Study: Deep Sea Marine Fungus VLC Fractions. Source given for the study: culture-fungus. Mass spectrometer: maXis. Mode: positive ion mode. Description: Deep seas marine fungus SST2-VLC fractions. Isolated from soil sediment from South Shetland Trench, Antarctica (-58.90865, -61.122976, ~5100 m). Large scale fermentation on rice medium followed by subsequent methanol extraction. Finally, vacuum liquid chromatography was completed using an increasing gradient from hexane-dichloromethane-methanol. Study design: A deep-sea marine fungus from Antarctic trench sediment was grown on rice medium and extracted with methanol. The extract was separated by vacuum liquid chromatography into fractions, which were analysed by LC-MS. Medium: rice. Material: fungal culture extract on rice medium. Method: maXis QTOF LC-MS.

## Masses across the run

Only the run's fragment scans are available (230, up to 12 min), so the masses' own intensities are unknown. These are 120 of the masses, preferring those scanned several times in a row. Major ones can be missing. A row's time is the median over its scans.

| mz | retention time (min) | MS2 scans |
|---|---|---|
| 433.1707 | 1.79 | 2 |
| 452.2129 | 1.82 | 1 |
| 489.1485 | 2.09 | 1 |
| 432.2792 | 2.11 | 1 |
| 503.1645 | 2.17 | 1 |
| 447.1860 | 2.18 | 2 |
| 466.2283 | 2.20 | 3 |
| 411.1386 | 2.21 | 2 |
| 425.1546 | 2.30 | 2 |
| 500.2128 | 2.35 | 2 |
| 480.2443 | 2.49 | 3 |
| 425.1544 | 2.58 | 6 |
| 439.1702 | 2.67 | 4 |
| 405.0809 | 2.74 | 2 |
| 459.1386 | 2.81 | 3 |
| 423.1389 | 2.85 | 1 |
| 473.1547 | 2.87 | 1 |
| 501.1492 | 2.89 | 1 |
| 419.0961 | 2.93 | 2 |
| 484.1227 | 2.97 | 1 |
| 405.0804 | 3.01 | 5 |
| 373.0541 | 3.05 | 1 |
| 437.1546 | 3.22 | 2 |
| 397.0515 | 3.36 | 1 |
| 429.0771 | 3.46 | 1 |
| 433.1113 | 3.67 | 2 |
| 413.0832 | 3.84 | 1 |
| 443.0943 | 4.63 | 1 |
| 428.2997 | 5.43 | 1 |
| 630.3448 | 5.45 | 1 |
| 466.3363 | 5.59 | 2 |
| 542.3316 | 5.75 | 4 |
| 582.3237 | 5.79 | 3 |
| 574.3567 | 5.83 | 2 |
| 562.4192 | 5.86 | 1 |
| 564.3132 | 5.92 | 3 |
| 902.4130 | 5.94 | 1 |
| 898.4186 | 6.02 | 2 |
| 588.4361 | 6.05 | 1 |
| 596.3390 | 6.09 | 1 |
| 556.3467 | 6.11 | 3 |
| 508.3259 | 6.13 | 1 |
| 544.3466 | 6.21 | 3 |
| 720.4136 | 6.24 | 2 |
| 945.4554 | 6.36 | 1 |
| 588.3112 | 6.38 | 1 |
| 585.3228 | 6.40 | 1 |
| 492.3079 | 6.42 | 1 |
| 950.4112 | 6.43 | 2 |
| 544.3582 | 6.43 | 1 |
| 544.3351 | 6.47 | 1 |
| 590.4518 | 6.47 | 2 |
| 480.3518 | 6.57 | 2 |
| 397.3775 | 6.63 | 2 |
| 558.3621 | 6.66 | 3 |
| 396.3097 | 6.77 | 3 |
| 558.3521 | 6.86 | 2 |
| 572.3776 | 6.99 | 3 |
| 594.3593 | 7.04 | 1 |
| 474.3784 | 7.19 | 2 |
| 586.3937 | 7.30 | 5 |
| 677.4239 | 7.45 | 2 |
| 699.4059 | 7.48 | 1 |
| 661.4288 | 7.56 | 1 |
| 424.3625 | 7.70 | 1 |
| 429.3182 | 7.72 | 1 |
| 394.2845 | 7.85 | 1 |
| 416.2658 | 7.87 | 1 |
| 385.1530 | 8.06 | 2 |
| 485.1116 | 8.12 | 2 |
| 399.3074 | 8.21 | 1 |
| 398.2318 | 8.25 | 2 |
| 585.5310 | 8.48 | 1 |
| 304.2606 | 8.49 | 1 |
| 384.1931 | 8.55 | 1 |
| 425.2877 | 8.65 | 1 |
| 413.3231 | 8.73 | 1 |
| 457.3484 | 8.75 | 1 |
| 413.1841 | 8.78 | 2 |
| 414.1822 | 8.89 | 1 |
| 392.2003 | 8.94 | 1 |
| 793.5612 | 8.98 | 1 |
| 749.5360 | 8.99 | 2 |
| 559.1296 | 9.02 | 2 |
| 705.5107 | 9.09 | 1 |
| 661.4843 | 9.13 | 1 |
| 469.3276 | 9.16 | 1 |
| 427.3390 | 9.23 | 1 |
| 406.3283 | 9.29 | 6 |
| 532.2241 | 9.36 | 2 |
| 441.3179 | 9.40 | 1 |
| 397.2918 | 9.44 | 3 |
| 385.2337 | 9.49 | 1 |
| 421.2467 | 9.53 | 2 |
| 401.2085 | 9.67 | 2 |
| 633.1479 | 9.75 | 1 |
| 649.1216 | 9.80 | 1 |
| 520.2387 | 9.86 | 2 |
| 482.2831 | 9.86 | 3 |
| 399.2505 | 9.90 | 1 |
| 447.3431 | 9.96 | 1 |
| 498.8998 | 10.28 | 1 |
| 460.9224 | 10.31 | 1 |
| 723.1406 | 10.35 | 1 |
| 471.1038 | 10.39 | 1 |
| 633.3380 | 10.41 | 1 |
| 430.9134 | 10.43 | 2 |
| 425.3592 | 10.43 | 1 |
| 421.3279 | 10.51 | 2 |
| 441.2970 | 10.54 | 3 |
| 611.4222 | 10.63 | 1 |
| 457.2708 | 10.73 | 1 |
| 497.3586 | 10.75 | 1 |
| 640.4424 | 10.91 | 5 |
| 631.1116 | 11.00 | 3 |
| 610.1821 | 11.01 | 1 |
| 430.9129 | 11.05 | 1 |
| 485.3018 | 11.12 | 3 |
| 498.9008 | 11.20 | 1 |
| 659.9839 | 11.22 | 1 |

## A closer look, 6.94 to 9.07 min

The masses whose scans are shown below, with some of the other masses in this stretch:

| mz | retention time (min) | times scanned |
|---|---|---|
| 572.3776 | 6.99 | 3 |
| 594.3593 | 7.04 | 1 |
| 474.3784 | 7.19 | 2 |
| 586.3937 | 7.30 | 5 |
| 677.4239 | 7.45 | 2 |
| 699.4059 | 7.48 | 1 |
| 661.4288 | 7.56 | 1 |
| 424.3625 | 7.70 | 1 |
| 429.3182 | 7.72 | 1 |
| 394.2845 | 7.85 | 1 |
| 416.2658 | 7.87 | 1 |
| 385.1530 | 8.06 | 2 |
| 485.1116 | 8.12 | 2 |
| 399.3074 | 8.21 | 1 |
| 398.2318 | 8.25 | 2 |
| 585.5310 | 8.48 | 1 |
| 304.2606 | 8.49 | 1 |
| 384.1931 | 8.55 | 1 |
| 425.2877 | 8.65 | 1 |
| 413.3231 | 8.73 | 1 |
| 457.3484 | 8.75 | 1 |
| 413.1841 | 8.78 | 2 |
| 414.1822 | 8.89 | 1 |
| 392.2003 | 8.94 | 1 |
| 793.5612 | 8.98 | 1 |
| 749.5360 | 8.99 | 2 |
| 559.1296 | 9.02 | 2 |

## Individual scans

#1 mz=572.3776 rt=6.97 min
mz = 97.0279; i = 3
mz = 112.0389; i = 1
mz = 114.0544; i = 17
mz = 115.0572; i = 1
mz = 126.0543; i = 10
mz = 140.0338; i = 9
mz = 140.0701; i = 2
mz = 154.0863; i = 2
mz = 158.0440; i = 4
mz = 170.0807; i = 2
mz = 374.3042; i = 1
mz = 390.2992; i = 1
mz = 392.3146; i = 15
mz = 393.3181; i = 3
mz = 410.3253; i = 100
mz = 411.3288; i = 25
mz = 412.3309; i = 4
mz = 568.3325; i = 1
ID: Likely formula C30H53NO9 ([M+H]+, ion C30H54NO9+). (p = 0.88).
Fragment ions: m/z 114.0544 C5H8NO2+ | m/z 126.0543 C6H8NO2+ | m/z 140.0338 C6H6NO3+ | m/z 158.0440 C6H8NO4+ | m/z 392.3146 C24H42NO3+ | m/z 410.3253 C24H44NO4+

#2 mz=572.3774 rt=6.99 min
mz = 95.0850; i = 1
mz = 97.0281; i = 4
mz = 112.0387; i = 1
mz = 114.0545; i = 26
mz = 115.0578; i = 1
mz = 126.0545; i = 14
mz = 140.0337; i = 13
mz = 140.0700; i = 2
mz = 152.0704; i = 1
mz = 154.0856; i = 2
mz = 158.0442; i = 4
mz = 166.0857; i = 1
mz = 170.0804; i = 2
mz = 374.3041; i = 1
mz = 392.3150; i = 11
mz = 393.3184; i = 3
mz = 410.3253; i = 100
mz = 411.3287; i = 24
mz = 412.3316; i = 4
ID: Likely formula C30H53NO9 ([M+H]+, ion C30H54NO9+). (p = 0.88).
Fragment ions: m/z 114.0545 C5H8NO2+ | m/z 126.0545 C6H8NO2+ | m/z 140.0337 C6H6NO3+ | m/z 158.0442 C6H8NO4+ | m/z 392.3150 C24H42NO3+ | m/z 410.3253 C24H44NO4+

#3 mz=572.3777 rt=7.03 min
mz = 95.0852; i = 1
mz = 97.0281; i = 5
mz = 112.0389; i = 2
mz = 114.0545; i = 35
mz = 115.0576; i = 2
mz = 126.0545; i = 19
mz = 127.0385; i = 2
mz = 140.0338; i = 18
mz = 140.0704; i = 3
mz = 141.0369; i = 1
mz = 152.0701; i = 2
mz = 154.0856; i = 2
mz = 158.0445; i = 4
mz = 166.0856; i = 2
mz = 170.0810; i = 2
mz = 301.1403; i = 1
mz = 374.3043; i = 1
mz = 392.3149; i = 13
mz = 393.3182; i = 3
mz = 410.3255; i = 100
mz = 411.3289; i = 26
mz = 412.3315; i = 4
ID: Likely formula C30H53NO9 ([M+H]+, ion C30H54NO9+). (p = 0.88).
Fragment ions: m/z 97.0281 C5H5O2+ | m/z 114.0545 C5H8NO2+ | m/z 126.0545 C6H8NO2+ | m/z 140.0338 C6H6NO3+ | m/z 158.0445 C6H8NO4+ | m/z 392.3149 C24H42NO3+ | m/z 410.3255 C24H44NO4+

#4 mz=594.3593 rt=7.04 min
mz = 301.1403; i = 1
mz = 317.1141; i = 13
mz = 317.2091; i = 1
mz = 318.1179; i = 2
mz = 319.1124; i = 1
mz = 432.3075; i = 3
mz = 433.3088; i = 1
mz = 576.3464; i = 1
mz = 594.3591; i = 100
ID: Comes out with scan 1, and the two masses fit one molecule, C30H53NO9, as [M+H]+ there and [M+Na]+ here. The ion is then C30H53NNaO9+.
Fragment ions: m/z 301.1403 C16H22NaO4+ | m/z 317.2091 C20H29O3+ | m/z 432.3075 C24H43NNaO4+ | m/z 594.3591 C30H53NNaO9+ (precursor)

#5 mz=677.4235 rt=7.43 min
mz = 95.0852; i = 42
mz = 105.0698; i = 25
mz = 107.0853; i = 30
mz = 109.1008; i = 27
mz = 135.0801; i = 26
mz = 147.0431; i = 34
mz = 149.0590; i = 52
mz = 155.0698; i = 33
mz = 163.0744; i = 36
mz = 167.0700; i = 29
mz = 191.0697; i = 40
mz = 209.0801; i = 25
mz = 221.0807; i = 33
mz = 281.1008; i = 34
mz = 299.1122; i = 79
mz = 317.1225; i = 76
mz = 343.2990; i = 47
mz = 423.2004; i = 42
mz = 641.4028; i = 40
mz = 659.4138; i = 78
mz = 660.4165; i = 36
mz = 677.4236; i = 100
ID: Tentatively CCC(C)C(O)C(C)C=C(C)C=CCC(C)C(O)C(C)C=C(C)C=CC(O)C(C)(C)c1cc(O)c(C2OC(CO)CC(O)C2O)c(=O)o1 or a related isomer (C38H60O10, [M+H]+). (p = 0.51). Likely class: Prenol lipids.
Fragment ions: m/z 95.0852 C7H11+ | m/z 105.0698 C8H9+ | m/z 107.0853 C8H11+ | m/z 109.1008 C8H13+ | m/z 135.0801 C9H11O+ | m/z 147.0431 C9H7O2+ | m/z 149.0590 C9H9O2+ | m/z 155.0698 C8H11O3+ | m/z 163.0744 C10H11O2+ | m/z 167.0700 C9H11O3+ | m/z 191.0697 C11H11O3+ | m/z 209.0801 C11H13O4+ | m/z 221.0807 C12H13O4+ | m/z 281.1008 C14H17O6+ | m/z 299.1122 C14H19O7+ | m/z 317.1225 C14H21O8+ | m/z 343.2990 C24H39O+ | m/z 423.2004 C22H31O8+ | m/z 641.4028 C38H57O8+ (loss of 2 H2O) | m/z 659.4138 C38H59O9+ (loss of H2O) | m/z 677.4236 C38H61O10+ (precursor)

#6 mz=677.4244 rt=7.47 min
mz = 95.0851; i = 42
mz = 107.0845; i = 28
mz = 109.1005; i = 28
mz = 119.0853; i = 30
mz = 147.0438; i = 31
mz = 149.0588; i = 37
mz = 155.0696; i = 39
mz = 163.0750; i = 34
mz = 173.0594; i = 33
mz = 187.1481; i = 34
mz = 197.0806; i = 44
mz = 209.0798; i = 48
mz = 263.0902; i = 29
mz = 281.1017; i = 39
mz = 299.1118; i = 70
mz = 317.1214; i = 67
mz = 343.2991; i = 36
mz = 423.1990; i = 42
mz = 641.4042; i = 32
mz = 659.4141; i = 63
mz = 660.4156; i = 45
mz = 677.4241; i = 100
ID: Tentatively CCC(C)C(O)C(C)C=C(C)C=CCC(C)C(O)C(C)C=C(C)C=CC(O)C(C)(C)c1cc(O)c(C2OC(CO)CC(O)C2O)c(=O)o1 or a related isomer (C38H60O10, [M+H]+). (p = 0.51). Likely class: Prenol lipids.
Fragment ions: m/z 95.0851 C7H11+ | m/z 107.0845 C8H11+ | m/z 109.1005 C8H13+ | m/z 119.0853 C9H11+ | m/z 147.0438 C9H7O2+ | m/z 149.0588 C9H9O2+ | m/z 155.0696 C8H11O3+ | m/z 163.0750 C10H11O2+ | m/z 173.0594 C11H9O2+ | m/z 187.1481 C14H19+ | m/z 197.0806 C10H13O4+ | m/z 209.0798 C11H13O4+ | m/z 263.0902 C14H15O5+ | m/z 281.1017 C14H17O6+ | m/z 299.1118 C14H19O7+ | m/z 317.1214 C14H21O8+ | m/z 343.2991 C24H39O+ | m/z 423.1990 C22H31O8+ | m/z 641.4042 C38H57O8+ (loss of 2 H2O) | m/z 659.4141 C38H59O9+ (loss of H2O) | m/z 677.4241 C38H61O10+ (precursor)

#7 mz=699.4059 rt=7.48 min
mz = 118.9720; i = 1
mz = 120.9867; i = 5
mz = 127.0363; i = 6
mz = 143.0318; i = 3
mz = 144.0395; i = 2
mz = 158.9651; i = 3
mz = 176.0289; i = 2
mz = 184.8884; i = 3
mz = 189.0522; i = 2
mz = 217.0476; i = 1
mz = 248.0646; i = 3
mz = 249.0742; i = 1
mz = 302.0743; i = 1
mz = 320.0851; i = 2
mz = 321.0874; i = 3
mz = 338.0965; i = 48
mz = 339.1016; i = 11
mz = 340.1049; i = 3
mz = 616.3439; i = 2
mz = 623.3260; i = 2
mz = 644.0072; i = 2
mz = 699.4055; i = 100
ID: Comes out with scan 5, and together they fit one molecule, C38H60O10, as [M+H]+ there and [M+Na]+ here. So this ion is probably C38H60NaO10+.
Fragment ions: m/z 127.0363 C4H8NaO3+ | m/z 143.0318 C4H8NaO4+ | m/z 338.0965 C14H19NaO8+•

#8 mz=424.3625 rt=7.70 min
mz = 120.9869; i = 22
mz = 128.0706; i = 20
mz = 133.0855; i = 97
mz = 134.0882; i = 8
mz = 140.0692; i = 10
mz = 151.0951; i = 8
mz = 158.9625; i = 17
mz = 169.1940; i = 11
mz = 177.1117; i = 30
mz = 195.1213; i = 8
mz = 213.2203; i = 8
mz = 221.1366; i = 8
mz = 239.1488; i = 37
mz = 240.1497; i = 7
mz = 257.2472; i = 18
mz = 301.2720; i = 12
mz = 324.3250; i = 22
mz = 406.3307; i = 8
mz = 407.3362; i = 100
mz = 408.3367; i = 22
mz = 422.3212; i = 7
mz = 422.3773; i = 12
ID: Best ion formula, uncertain: C22H50NO6+. (p = 0.75). Likely class: Organooxygen compounds.
Fragment ions: m/z 151.0951 C6H15O4+ | m/z 169.1940 C12H25+ | m/z 195.1213 C8H19O5+ | m/z 213.2203 C14H29O+ | m/z 239.1488 C10H23O6+ | m/z 324.3250 C21H42NO+ | m/z 407.3362 C22H47O6+ (loss of NH3)

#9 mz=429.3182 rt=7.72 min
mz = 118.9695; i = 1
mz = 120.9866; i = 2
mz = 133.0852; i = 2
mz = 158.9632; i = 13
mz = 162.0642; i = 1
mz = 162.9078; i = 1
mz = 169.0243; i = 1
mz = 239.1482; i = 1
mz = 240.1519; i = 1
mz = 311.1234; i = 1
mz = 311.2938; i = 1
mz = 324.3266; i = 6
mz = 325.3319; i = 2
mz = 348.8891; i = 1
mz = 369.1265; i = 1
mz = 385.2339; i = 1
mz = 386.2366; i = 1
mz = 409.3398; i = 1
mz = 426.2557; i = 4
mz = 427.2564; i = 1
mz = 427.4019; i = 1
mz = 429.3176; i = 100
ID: Best ion formula, uncertain: C22H46NaO6+. This ion alone may not settle the call.

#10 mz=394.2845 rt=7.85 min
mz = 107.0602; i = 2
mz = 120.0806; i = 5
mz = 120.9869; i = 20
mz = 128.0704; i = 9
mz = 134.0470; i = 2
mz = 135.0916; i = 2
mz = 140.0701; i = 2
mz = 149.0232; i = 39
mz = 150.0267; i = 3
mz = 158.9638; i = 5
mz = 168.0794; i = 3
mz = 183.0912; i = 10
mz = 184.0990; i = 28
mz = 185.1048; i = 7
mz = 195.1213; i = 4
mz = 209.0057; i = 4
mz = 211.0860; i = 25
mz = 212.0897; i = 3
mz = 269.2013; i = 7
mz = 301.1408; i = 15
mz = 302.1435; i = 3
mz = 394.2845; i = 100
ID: Low-mass fragments fit 140.0701 C7H10NO2+, 135.0916 C8H11N2+, 128.0704 C6H10NO2+, 120.0806 C8H10N+, 107.0602 C6H7N2+.

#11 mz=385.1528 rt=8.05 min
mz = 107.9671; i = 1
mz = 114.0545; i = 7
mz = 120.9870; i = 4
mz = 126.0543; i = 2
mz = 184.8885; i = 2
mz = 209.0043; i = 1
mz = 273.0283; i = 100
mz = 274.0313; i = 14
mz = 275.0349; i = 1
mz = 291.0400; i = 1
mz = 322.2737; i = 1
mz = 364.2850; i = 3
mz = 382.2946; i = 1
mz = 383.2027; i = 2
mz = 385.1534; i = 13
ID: Likely 2-Ethylhexyl diphenyl phosphate, CCCCC(CC)COP(=O)(Oc1ccccc1)Oc1ccccc1 (C20H27O4P, [M+Na]+). (p = 0.80). Likely class: Organic phosphoric acids and derivatives. A better scan would help confirm this.
Fragment ions: m/z 273.0283 C12H11NaO4P+ | m/z 385.1534 C20H27NaO4P+ (precursor)
Structure candidates for C20H27O4P [M+Na]+, most likely first: 80% 2-Ethylhexyl diphenyl phosphate, CCCCC(CC)COP(=O)(Oc1ccccc1)Oc1ccccc1 | 20% none of these

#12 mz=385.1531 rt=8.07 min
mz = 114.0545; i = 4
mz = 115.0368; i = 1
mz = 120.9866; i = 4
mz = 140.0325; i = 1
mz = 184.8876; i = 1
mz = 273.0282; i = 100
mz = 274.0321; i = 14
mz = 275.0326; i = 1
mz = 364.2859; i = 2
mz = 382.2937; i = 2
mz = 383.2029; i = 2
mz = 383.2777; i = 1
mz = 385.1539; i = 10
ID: Likely 2-Ethylhexyl diphenyl phosphate, CCCCC(CC)COP(=O)(Oc1ccccc1)Oc1ccccc1 (C20H27O4P, [M+Na]+). (p = 0.80).
Fragment ions: m/z 273.0282 C12H11NaO4P+ | m/z 385.1539 C20H27NaO4P+ (precursor)
Structure candidates for C20H27O4P [M+Na]+, most likely first: 80% 2-Ethylhexyl diphenyl phosphate, CCCCC(CC)COP(=O)(Oc1ccccc1)Oc1ccccc1 | 20% none of these

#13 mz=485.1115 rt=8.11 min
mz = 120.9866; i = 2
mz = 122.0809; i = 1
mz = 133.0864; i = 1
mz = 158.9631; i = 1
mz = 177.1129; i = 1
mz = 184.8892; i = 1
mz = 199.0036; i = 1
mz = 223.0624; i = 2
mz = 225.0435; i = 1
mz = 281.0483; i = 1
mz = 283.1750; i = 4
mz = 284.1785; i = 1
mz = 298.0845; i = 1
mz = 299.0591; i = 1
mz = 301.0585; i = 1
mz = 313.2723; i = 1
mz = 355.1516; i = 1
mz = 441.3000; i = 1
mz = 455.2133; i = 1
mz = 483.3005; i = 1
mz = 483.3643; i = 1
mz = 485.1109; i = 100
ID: Low-mass fragments fit 122.0809 C4H12NO3+.

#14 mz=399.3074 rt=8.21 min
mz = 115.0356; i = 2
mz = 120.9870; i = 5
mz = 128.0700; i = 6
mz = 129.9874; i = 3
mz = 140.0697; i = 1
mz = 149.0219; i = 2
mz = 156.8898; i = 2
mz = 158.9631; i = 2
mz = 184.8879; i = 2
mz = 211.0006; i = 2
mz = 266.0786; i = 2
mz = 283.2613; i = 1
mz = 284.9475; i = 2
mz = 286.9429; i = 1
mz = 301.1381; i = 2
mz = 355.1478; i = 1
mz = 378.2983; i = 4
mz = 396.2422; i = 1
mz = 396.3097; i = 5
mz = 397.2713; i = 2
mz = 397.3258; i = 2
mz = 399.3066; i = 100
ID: Low-mass fragments fit 140.0697 C7H10NO2+, 128.0700 C6H10NO2+.

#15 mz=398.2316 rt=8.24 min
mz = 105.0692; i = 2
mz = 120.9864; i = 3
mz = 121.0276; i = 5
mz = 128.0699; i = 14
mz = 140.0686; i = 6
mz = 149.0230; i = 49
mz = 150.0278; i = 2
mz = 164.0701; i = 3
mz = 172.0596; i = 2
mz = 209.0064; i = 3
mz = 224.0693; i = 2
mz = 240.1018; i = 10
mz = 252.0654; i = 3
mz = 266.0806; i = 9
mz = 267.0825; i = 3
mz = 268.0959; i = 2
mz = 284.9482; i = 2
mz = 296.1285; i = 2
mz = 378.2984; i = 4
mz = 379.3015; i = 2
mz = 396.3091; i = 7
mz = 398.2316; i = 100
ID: [M+H]+ of C24H31NO4; probably Diethylamino hydroxybenzoyl hexyl benzoate, CCCCCCOC(=O)c1ccccc1C(=O)c1ccc(N(CC)CC)cc1O or a near isomer. (p = 0.90). Likely class: Benzene and substituted derivatives.
Fragment ions: m/z 105.0692 C8H9+ | m/z 121.0276 C7H5O2+ | m/z 128.0699 C6H10NO2+ | m/z 149.0230 C8H5O3+ | m/z 164.0701 C9H10NO2+ | m/z 172.0596 C7H10NO4+ | m/z 224.0693 C14H10NO2+ | m/z 240.1018 C15H14NO2+ | m/z 268.0959 C16H14NO3+ | m/z 398.2316 C24H32NO4+ (precursor)
Structure candidates for C24H31NO4 [M+H]+, most likely first: 31% Diethylamino hydroxybenzoyl hexyl benzoate, CCCCCCOC(=O)c1ccccc1C(=O)c1ccc(N(CC)CC)cc1O | 69% none of these

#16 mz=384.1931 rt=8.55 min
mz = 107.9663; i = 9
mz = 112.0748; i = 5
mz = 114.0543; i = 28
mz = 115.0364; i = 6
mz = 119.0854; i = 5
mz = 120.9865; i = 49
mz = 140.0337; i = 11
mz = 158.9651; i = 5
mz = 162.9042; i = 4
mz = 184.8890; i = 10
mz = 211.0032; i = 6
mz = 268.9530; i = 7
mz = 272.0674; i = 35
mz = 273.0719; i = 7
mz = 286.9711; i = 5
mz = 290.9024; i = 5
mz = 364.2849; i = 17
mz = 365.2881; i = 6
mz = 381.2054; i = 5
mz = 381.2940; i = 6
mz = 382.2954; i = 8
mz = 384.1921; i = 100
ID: Low-mass fragments fit 140.0337 C6H6NO3+, 119.0854 C9H11+, 114.0543 C5H8NO2+, 112.0748 C6H10NO+.

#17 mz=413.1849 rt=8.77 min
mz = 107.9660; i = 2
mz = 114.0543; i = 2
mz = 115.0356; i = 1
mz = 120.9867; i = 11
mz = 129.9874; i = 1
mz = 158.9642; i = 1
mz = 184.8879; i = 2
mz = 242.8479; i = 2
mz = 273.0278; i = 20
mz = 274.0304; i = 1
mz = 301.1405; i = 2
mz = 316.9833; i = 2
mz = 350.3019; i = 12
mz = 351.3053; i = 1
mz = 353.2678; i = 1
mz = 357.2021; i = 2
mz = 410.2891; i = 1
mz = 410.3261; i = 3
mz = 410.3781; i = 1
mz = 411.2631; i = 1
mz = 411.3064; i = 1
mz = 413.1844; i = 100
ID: Best ion formula, uncertain: C22H31NaO4P+. A better scan would help confirm this.

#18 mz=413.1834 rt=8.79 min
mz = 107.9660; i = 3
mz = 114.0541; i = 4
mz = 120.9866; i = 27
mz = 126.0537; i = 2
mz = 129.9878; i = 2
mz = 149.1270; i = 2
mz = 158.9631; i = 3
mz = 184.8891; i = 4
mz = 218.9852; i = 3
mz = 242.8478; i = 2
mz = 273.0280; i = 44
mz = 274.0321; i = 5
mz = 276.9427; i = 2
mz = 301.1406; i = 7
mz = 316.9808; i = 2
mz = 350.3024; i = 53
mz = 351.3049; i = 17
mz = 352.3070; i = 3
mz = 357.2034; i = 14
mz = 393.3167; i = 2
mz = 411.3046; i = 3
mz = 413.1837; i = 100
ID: Best ion formula, uncertain: C22H31NaO4P+. A better scan would help confirm this.

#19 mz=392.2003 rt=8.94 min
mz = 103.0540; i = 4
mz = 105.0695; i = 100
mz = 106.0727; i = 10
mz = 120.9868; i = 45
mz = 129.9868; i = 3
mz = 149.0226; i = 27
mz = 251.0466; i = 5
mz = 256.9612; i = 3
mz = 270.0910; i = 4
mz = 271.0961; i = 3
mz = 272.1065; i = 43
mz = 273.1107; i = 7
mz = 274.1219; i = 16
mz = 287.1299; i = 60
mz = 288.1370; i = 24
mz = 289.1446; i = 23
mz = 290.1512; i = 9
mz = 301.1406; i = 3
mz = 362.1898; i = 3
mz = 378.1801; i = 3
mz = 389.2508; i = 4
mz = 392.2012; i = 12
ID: Low-mass fragments fit 105.0695 C8H9+. Candidate ion formulas, none certain: C18H35NO4PS+, score 0.29.

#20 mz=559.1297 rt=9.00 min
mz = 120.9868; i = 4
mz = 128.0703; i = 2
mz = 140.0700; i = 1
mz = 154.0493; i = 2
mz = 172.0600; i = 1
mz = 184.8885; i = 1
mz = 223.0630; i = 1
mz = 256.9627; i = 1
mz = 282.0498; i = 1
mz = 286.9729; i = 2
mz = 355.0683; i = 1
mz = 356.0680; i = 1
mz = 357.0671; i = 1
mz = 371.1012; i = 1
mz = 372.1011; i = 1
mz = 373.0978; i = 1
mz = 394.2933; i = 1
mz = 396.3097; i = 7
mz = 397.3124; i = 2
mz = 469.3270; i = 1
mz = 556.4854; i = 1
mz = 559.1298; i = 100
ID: Low-mass fragments fit 172.0600 C7H10NO4+, 154.0493 C7H8NO3+, 140.0700 C7H10NO2+, 128.0703 C6H10NO2+.

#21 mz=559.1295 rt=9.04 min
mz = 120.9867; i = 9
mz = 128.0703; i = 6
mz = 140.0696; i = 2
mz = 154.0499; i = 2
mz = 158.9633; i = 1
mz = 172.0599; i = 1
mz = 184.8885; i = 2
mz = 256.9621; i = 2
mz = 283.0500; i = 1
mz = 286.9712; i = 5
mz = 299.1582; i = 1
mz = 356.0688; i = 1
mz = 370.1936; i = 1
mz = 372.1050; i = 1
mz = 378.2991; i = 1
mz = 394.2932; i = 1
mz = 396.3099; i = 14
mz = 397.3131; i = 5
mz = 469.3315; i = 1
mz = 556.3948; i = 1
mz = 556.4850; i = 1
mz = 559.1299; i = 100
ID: Low-mass fragments fit 172.0599 C7H10NO4+, 140.0696 C7H10NO2+, 128.0703 C6H10NO2+.

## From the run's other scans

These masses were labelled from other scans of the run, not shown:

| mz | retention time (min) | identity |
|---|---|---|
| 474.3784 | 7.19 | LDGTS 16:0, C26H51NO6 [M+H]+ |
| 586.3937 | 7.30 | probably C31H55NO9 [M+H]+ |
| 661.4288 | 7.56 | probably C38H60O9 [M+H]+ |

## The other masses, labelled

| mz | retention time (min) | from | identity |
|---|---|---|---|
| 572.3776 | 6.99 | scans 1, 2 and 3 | probably C30H53NO9 [M+H]+ |
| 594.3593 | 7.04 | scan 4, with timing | probably [M+Na]+ of the molecule that gives 572.3776 (C30H53NO9) |
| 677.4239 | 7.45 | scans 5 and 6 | tentatively CCC(C)C(O)C(C)C=C(C)C=CCC(C)C(O)C(C)C=C(C)C=CC(O)C(C)(C)c1cc(O)c(C2OC(CO)CC(O)C2O)c(=O)o1 or an isomer, C38H60O10 [M+H]+ |
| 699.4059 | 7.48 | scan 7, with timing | probably [M+Na]+ of the molecule that gives 677.4239 (C38H60O10) |
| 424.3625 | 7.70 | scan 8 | tentatively C22H50NO6+ |
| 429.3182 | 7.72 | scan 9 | tentatively C22H46NaO6+ |
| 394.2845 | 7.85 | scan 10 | not assigned |
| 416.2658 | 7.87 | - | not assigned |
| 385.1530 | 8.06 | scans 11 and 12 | likely 2-Ethylhexyl diphenyl phosphate, C20H27O4P [M+Na]+, usually a lab contaminant |
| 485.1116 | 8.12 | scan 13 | not assigned |
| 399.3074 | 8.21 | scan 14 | not assigned |
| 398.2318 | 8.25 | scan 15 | likely Diethylamino hydroxybenzoyl hexyl benzoate or an isomer, C24H31NO4 [M+H]+ |
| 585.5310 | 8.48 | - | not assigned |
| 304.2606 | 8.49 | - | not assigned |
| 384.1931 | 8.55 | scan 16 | not assigned |
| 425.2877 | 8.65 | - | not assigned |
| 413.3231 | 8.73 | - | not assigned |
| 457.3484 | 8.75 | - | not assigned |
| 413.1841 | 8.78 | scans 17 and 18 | tentatively C22H31NaO4P+ |
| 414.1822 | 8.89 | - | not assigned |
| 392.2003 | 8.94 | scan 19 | not assigned |
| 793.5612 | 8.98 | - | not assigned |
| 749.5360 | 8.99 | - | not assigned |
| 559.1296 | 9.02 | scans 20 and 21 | not assigned |

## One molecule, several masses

- At 6.99 min, 2 masses probably come from one molecule, C30H53NO9: 572.3776 [M+H]+ and 594.3593 [M+Na]+.
- At 7.45 min, 2 masses probably come from one molecule, tentatively CCC(C)C(O)C(C)C=C(C)C=CCC(C)C(O)C(C)C=C(C)C=CC(O)C(C)(C)c1cc(O)c(C2OC(CO)CC(O)C2O)c(=O)o1 or an isomer (C38H60O10): 677.4239 [M+H]+ and 699.4059 [M+Na]+.